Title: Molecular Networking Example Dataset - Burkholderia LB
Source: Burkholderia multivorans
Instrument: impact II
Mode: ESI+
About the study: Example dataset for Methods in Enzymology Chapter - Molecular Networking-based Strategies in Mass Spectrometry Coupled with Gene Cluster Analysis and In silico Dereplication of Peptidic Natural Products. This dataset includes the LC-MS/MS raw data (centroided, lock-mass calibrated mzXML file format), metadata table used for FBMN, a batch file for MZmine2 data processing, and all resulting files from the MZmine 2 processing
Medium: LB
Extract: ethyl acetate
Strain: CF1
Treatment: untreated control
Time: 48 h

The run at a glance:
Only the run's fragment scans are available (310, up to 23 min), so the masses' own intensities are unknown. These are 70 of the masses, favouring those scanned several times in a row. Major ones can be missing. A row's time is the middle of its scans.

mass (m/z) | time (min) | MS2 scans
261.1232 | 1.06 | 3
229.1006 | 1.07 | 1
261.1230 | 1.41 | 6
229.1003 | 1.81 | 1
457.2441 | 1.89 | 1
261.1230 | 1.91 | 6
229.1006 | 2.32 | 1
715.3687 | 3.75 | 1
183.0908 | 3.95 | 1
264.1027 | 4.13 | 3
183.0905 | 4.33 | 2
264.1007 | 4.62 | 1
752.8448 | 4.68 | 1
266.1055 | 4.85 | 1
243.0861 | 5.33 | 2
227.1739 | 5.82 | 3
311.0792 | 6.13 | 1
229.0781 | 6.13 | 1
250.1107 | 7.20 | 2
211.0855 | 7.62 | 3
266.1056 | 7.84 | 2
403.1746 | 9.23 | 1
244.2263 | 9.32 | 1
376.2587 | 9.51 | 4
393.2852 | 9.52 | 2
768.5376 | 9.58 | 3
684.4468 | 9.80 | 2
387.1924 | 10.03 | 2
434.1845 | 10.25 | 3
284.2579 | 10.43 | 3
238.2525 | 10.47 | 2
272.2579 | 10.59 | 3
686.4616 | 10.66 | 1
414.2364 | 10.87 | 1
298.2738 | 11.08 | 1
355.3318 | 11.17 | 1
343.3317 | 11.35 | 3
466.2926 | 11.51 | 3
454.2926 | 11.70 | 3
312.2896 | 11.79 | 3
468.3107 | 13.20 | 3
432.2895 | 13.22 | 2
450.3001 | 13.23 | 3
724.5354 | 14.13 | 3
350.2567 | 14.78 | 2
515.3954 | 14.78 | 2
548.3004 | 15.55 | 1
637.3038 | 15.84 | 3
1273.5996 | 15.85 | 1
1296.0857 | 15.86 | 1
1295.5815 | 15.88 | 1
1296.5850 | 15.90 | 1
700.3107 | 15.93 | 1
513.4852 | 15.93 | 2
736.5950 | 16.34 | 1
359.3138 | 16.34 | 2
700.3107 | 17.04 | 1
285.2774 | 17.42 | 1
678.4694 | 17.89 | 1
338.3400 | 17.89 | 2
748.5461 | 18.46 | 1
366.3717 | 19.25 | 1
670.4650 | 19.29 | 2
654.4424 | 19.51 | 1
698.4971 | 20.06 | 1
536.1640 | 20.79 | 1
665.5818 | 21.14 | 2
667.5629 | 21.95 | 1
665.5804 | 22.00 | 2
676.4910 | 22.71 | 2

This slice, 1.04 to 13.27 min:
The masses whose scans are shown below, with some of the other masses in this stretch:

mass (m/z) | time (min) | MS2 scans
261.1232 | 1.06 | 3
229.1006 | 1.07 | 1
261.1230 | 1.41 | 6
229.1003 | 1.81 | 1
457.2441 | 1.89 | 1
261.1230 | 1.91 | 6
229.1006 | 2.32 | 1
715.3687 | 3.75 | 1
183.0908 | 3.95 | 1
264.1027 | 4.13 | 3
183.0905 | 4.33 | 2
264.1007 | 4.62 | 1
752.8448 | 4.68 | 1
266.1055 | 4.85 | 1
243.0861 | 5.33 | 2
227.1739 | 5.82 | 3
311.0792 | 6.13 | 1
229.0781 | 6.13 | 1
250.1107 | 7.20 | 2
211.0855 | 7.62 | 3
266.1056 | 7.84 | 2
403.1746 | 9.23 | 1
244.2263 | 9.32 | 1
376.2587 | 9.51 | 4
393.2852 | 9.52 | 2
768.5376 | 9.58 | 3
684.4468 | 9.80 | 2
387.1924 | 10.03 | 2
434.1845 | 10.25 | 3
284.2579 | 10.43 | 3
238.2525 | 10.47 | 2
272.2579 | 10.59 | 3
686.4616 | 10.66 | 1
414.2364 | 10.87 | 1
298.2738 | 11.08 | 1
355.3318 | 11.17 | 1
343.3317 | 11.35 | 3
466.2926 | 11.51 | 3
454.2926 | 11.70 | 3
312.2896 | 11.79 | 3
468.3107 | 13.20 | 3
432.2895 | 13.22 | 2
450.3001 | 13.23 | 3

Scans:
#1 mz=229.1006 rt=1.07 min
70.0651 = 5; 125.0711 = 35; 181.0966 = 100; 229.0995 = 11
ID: [M+H]+ of C10H16N2O2S; a weak lead is cyclo(methionylpropyl), CSCCC1NC(=O)C2CCCN2C1=O or something close to it.
Peak assignments:
  70.0651 C4H8N+
  125.0711 C6H9N2O+
  181.0966 C9H13N2O2+ loss of CH4S
  229.0995 C10H17N2O2S+ precursor

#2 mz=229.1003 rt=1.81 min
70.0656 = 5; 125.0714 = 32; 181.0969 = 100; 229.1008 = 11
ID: [M+H]+ of C10H16N2O2S; a weak lead is cyclo(methionylpropyl), CSCCC1NC(=O)C2CCCN2C1=O or something close to it.
Peak assignments:
  70.0656 C4H8N+
  125.0714 C6H9N2O+
  181.0969 C9H13N2O2+ loss of CH4S
  229.1008 C10H17N2O2S+ precursor

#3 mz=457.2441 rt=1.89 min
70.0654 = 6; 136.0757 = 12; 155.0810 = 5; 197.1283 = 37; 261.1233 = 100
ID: [M+H]+ of C24H32N4O5; a weak lead is Mabetailiamide, CC(C)C1NC(=O)C2CCCN2C(=O)C(Cc2ccc(O)cc2)NC(=O)C2CCCN2C1=O or something close to it. Likely class: Carboxylic acids and derivatives.
Peak assignments:
  70.0654 C4H8N+
  136.0757 C8H10NO+
  155.0810 C7H11N2O2+
  197.1283 C10H17N2O2+
  261.1233 C14H17N2O3+

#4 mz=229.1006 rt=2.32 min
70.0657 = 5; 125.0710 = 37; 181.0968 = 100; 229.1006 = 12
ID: [M+H]+ of C10H16N2O2S; a weak lead is cyclo(methionylpropyl), CSCCC1NC(=O)C2CCCN2C1=O or something close to it.
Peak assignments:
  70.0657 C4H8N+
  125.0710 C6H9N2O+
  181.0968 C9H13N2O2+ loss of CH4S
  229.1006 C10H17N2O2S+ precursor

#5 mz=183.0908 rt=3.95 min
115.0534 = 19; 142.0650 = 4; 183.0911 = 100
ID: [M+H]+ of C12H10N2; a weak lead is Harman, Cc1nccc2c1[nH]c1ccccc12 or something close to it.
Peak assignments:
  115.0534 C9H7+ loss of C3H4N2
  142.0650 C10H8N+ loss of C2H3N
  183.0911 C12H11N2+ precursor
Possible structures for C12H10N2 [M+H]+ (probability):
  Harman, Cc1nccc2c1[nH]c1ccccc12, p=0.27
  2-methyl-1H-benzo[f]benzimidazole, Cc1nc2cc3ccccc3cc2[nH]1, p=0.10
  2-methyl-3H-benzo[e]benzimidazole, Cc1nc2c(ccc3ccccc32)[nH]1, p=0.08
  Marinoquinoline A, Cc1nc2ccccc2c2cc[nH]c12, p=0.03
  not listed, p=0.52

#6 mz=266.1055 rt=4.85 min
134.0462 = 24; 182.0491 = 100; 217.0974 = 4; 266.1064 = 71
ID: Tentative composition C11H16N5OS+.
Peak assignments:
  134.0462 C5H4N5+
  182.0491 C6H8N5S+ loss of C5H8O
  266.1064 C11H16N5OS+ precursor
Possible structures for C11H15N5OS [M+H]+ (probability):
  CSc1nc(NCC=C(C)CO)c2[nH]cnc2n1, p=0.34
  C=C(C)CC(O)Nc1nc(SC)nc2nc[nH]c12, p=0.06
  2-methylsulfanyl-9-(oxan-2-yl)purin-6-amine, CSc1nc(N)c2ncn(C3CCCCO3)c2n1, p=0.05
  not listed, p=0.55

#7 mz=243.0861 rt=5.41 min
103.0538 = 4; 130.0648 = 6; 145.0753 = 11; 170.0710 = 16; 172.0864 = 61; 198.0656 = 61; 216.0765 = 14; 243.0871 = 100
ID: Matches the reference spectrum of lumichrome. Formula C12H10N4O2, ion [M+H]+, structure c12nc3cc(C)c(C)cc3nc1[nH]c(=O)[nH]c2=O.
Peak assignments:
  103.0538 C8H7+
  130.0648 C9H8N+
  145.0753 C9H9N2+ loss of C3H2N2O2
  170.0710 C10H8N3+ loss of C2H3NO2
  172.0864 C10H10N3+ loss of C2HNO2
  198.0656 C11H8N3O+ loss of CH3NO
  216.0765 C11H10N3O2+ loss of HCN
  243.0871 C12H11N4O2+ precursor

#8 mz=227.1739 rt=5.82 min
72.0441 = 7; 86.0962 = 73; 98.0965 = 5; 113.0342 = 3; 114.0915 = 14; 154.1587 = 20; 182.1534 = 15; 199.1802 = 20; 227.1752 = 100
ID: The ion is C12H23N2O2+.
Peak assignments:
  72.0441 C3H6NO+
  86.0962 C5H12N+
  98.0965 C6H12N+
  114.0915 C6H12NO+
  154.1587 C10H20N+ loss of C2H3NO2
  182.1534 C11H20NO+ loss of CH3NO
  199.1802 C11H23N2O+ loss of CO
  227.1752 C12H23N2O2+ precursor

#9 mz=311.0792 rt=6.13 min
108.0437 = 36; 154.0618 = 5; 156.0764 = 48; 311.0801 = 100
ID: Likely Sulfadimethoxine, COc1cc(NS(=O)(=O)c2ccc(N)cc2)nc(OC)n1 (C12H14N4O4S, [M+H]+). Likely class: Benzene and substituted derivatives.
Peak assignments:
  108.0437 C6H6NO+
  154.0618 C6H8N3O2+ from *Nc1cc(OC)nc(OC)n1
  156.0764 C6H10N3O2+ from *Nc1cc(OC)nc(OC)n1
  311.0801 C12H15N4O4S+ precursor
Possible structures for C12H14N4O4S [M+H]+ (probability):
  Sulfadimethoxine, COc1cc(NS(=O)(=O)c2ccc(N)cc2)nc(OC)n1, p=0.81
  Sulfadoxine, COc1ncnc(NS(=O)(=O)c2ccc(N)cc2)c1OC, p=0.10
  sulphamoprine, COc1cc(OC)nc(NS(=O)(=O)c2ccc(N)cc2)n1, p=0.06
  not listed, p=0.03

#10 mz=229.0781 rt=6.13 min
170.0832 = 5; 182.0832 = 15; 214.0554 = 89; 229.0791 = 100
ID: C13H13N2S+; most likely C13H12N2S as [M+H]+. No structure assigned.
Possible structures for C13H12N2S [M+H]+ (probability):
  10-methyl-3-phenothiazinamine, CN1c2ccccc2Sc2cc(N)ccc21, p=0.18
  not listed, p=0.82

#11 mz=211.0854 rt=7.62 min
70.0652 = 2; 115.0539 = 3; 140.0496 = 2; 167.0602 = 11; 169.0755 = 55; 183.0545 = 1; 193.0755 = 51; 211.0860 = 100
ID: Likely 1-acetyl beta carboline, CC(=O)c1nccc2c1[nH]c1ccccc12 (C13H10N2O, [M+H]+).
Peak assignments:
  115.0539 C9H7+ loss of C4H4N2O
  167.0602 C11H7N2+ loss of C2H4O
  169.0755 C11H9N2+ loss of C2H2O
  193.0755 C13H9N2+ loss of H2O
  211.0860 C13H11N2O+ precursor
Possible structures for C13H10N2O [M+H]+ (probability):
  1-acetyl beta carboline, CC(=O)c1nccc2c1[nH]c1ccccc12, p=0.74
  1-(3H-benzo[e]benzimidazol-2-yl)ethanone, CC(=O)c1nc2c(ccc3ccccc32)[nH]1, p=0.05
  not listed, p=0.21

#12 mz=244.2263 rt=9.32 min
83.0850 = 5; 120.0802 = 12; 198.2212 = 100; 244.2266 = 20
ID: C14H30NO2+; most likely C14H29NO2 as [M+H]+. No structure assigned. Likely class: Carboxylic acids and derivatives.
Peak assignments:
  83.0850 C6H11+
  198.2212 C13H28N+ loss of CH2O2
  244.2266 C14H30NO2+ precursor
Possible structures for C14H29NO2 [M+H]+ (probability):
  2-Amino-tetradecanoic acid, CCCCCCCCCCCCC(N)C(=O)O, p=0.45
  CC(C)CCCCCCCCCC(N)C(=O)O (in silico), p=0.06
  not listed, p=0.49

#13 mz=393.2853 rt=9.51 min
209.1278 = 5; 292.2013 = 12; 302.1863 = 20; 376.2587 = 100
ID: [M+NH4]+ of C21H33N3O3; best candidate, uncertain: CC(C)(C)C(=O)Nc1cc(NC(=O)C(C)(C)C)cc(NC(=O)C(C)(C)C)c1. Likely class: Benzene and substituted derivatives.
Peak assignments:
  209.1278 C11H17N2O2+
  292.2013 C16H26N3O2+
  376.2587 C21H34N3O3+ loss of NH3
Possible structures for C21H33N3O3 [M+NH4]+ (probability):
  CC(C)(C)C(=O)Nc1cc(NC(=O)C(C)(C)C)cc(NC(=O)C(C)(C)C)c1, p=0.65
  N-[3,5-bis(2-methylbutanoylamino)phenyl]-2-methylbutanamide, CCC(C)C(=O)Nc1cc(NC(=O)C(C)CC)cc(NC(=O)C(C)CC)c1, p=0.05
  not listed, p=0.30

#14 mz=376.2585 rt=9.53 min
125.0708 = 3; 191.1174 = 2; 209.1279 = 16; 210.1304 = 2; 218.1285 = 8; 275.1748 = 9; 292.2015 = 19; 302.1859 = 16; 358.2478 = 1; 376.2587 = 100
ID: Comes out with scan 13, and together they fit one molecule, C21H33N3O3, as [M+NH4]+ there and [M+H]+ here. [M+H]+ of C21H33N3O3; best candidate, uncertain: CC(C)(C)C(=O)Nc1cc(NC(=O)C(C)(C)C)cc(NC(=O)C(C)(C)C)c1. Likely class: Benzene and substituted derivatives.
Peak assignments:
  125.0708 C6H9N2O+
  191.1174 C11H15N2O+
  209.1279 C11H17N2O2+
  218.1285 C12H16N3O+
  275.1748 C16H23N2O2+
  292.2015 C16H26N3O2+ loss of C5H8O
  302.1859 C17H24N3O2+ loss of C4H10O
  376.2587 C21H34N3O3+ precursor
Possible structures for C21H33N3O3 [M+H]+ (probability):
  CC(C)(C)C(=O)Nc1cc(NC(=O)C(C)(C)C)cc(NC(=O)C(C)(C)C)c1, p=0.69
  not listed, p=0.31

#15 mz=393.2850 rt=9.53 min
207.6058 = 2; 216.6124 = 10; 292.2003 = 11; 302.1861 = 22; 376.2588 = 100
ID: [M+NH4]+ of C21H33N3O3; best candidate, uncertain: CC(C)(C)C(=O)Nc1cc(NC(=O)C(C)(C)C)cc(NC(=O)C(C)(C)C)c1.
Peak assignments:
  292.2003 C16H26N3O2+
  376.2588 C21H34N3O3+ loss of NH3
Possible structures for C21H33N3O3 [M+NH4]+ (probability):
  CC(C)(C)C(=O)Nc1cc(NC(=O)C(C)(C)C)cc(NC(=O)C(C)(C)C)c1, p=0.65
  not listed, p=0.35

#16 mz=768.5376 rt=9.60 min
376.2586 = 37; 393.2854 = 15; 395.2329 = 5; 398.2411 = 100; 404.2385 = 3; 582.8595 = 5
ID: Comes out with scan 13, and the two masses fit one molecule, C21H33N3O3, as [M+NH4]+ there and [2M+NH4]+ here. That would make the ion C42H70N7O6+.

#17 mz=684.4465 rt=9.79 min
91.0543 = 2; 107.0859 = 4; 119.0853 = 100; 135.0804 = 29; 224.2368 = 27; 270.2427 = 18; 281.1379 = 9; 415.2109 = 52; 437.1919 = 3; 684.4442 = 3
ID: Ranked ion formulas (unconfirmed): C40H62NO8+ 0.09.

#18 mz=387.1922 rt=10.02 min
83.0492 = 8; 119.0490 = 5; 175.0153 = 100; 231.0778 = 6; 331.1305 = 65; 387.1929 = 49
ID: Tentative composition C21H27N2O5+. This scan alone may not settle the call.
Peak assignments:
  83.0492 C5H7O+
  119.0490 C8H7O+
  231.0778 C12H11N2O3+
  331.1305 C17H19N2O5+ loss of C4H8
  387.1929 C21H27N2O5+ precursor

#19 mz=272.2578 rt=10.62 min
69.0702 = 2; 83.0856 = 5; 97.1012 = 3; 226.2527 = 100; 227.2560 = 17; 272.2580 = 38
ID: [M+H]+ of C16H33NO2; a weak lead is 2-aminohexadecanoic acid, CCCCCCCCCCCCCCC(N)C(=O)O or something close to it.
Peak assignments:
  83.0856 C6H11+
  226.2527 C15H32N+ loss of CH2O2
  272.2580 C16H34NO2+ precursor

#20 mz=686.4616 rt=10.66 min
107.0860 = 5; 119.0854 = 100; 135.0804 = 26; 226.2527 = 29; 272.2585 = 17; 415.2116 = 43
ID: Ranked ion formulas (unconfirmed): C40H64NO8+ 0.14.

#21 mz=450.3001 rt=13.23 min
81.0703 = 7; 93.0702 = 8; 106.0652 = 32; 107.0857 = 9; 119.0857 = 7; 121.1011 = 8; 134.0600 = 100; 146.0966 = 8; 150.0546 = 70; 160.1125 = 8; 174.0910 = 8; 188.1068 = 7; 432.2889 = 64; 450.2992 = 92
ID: Tentative composition C29H40NO3+.
Peak assignments:
  81.0703 C6H9+
  93.0702 C7H9+
  106.0652 C7H8N+
  107.0857 C8H11+
  119.0857 C9H11+
  121.1011 C9H13+
  134.0600 C8H8NO+
  146.0966 C10H12N+
  150.0546 C8H8NO2+
  160.1125 C11H14N+
  174.0910 C11H12NO+
  188.1068 C12H14NO+
  432.2889 C29H38NO2+ loss of H2O
  450.2992 C29H40NO3+ precursor

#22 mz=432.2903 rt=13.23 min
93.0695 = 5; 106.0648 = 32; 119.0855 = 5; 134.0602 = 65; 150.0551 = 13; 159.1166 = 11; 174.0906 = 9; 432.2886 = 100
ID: Tentative composition C29H38NO2+.
Peak assignments:
  93.0695 C7H9+
  106.0648 C7H8N+
  119.0855 C9H11+
  134.0602 C8H8NO+
  150.0551 C8H8NO2+
  159.1166 C12H15+
  174.0906 C11H12NO+
  432.2886 C29H38NO2+ precursor
Possible structures for C29H37NO2 [M+H]+ (probability):
  Aglepristone, CC=CC1(O)CCC2C3CCC4=CC(=O)CCC4=C3C(c3ccc(N(C)C)cc3)CC21C, p=0.16
  CC#CC1(O)CCC2C3CCC4=CC(=O)CCC4(C)C3C(c3ccc(NC)cc3)CC21C, p=0.04
  CC1CC2=CC(=O)CCC2C2CCC3(C)C(CCC3(O)C#Cc3ccc(N(C)C)cc3)C12, p=0.03
  C#CC1(O)CCC2C3CCC4=CC(=O)CCC4(C)C3C(c3ccc(N(C)C)cc3)CC21C, p=0.03
  not listed, p=0.74

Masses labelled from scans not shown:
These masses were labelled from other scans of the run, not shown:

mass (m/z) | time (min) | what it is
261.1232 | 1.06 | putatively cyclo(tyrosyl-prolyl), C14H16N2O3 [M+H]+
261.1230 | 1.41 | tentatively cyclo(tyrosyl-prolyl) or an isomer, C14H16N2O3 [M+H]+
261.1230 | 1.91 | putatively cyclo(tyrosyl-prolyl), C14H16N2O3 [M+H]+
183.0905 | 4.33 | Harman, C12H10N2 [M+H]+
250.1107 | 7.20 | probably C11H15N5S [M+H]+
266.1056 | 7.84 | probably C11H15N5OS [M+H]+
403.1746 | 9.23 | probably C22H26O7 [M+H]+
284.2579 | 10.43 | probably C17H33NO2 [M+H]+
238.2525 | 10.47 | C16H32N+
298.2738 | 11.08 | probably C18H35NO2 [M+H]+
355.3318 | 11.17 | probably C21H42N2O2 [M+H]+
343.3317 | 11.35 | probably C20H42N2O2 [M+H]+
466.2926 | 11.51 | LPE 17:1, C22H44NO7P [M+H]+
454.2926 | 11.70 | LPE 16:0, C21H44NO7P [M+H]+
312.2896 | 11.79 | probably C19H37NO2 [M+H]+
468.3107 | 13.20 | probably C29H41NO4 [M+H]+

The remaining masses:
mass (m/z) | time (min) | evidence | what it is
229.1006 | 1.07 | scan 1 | tentatively cyclo(methionylpropyl) or an isomer, C10H16N2O2S [M+H]+
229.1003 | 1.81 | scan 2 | tentatively cyclo(methionylpropyl) or an isomer, C10H16N2O2S [M+H]+
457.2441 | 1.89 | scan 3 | tentatively Mabetailiamide or an isomer, C24H32N4O5 [M+H]+
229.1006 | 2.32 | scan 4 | tentatively cyclo(methionylpropyl) or an isomer, C10H16N2O2S [M+H]+
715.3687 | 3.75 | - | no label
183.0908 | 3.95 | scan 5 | tentatively Harman or an isomer, C12H10N2 [M+H]+
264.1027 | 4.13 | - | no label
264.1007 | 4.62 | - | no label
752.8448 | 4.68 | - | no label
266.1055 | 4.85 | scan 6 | tentatively C11H16N5OS+
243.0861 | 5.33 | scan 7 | putatively lumichrome, C12H10N4O2 [M+H]+
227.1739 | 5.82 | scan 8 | C12H23N2O2+
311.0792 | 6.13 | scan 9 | likely Sulfadimethoxine, C12H14N4O4S [M+H]+, often an added standard
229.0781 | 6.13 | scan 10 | probably C13H12N2S [M+H]+
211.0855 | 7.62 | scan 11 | likely 1-acetyl beta carboline, C13H10N2O [M+H]+
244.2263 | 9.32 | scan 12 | probably C14H29NO2 [M+H]+
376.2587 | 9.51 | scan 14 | tentatively CC(C)(C)C(=O)Nc1cc(NC(=O)C(C)(C)C)cc(NC(=O)C(C)(C)C)c1, C21H33N3O3 [M+H]+, usually a lab contaminant
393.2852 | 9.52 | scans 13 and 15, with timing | probably [M+NH4]+ of the molecule that gives 376.2587 (C21H33N3O3), usually a lab contaminant
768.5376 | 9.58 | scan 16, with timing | probably [2M+NH4]+ of the molecule that gives 376.2587 (C21H33N3O3), usually a lab contaminant
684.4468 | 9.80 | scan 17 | no label
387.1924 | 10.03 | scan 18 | tentatively C21H27N2O5+
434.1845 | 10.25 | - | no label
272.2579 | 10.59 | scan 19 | tentatively 2-aminohexadecanoic acid or an isomer, C16H33NO2 [M+H]+
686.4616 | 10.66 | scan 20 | no label
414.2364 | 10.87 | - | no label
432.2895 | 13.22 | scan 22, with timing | probably [M+H-2H2O]+ of the molecule that gives 468.3107 (C29H41NO4)
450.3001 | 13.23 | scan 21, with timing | probably [M+H-H2O]+ of the molecule that gives 468.3107 (C29H41NO4)

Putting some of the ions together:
- At 9.51 min, 3 masses probably come from one molecule, tentatively CC(C)(C)C(=O)Nc1cc(NC(=O)C(C)(C)C)cc(NC(=O)C(C)(C)C)c1 (C21H33N3O3), usually a lab contaminant: 376.2587 [M+H]+, 393.2852 [M+NH4]+ and 768.5376 [2M+NH4]+.
- At 13.20 min, 3 masses probably come from one molecule, C29H41NO4: 468.3107 [M+H]+, 450.3001 [M+H-H2O]+ and 432.2895 [M+H-2H2O]+.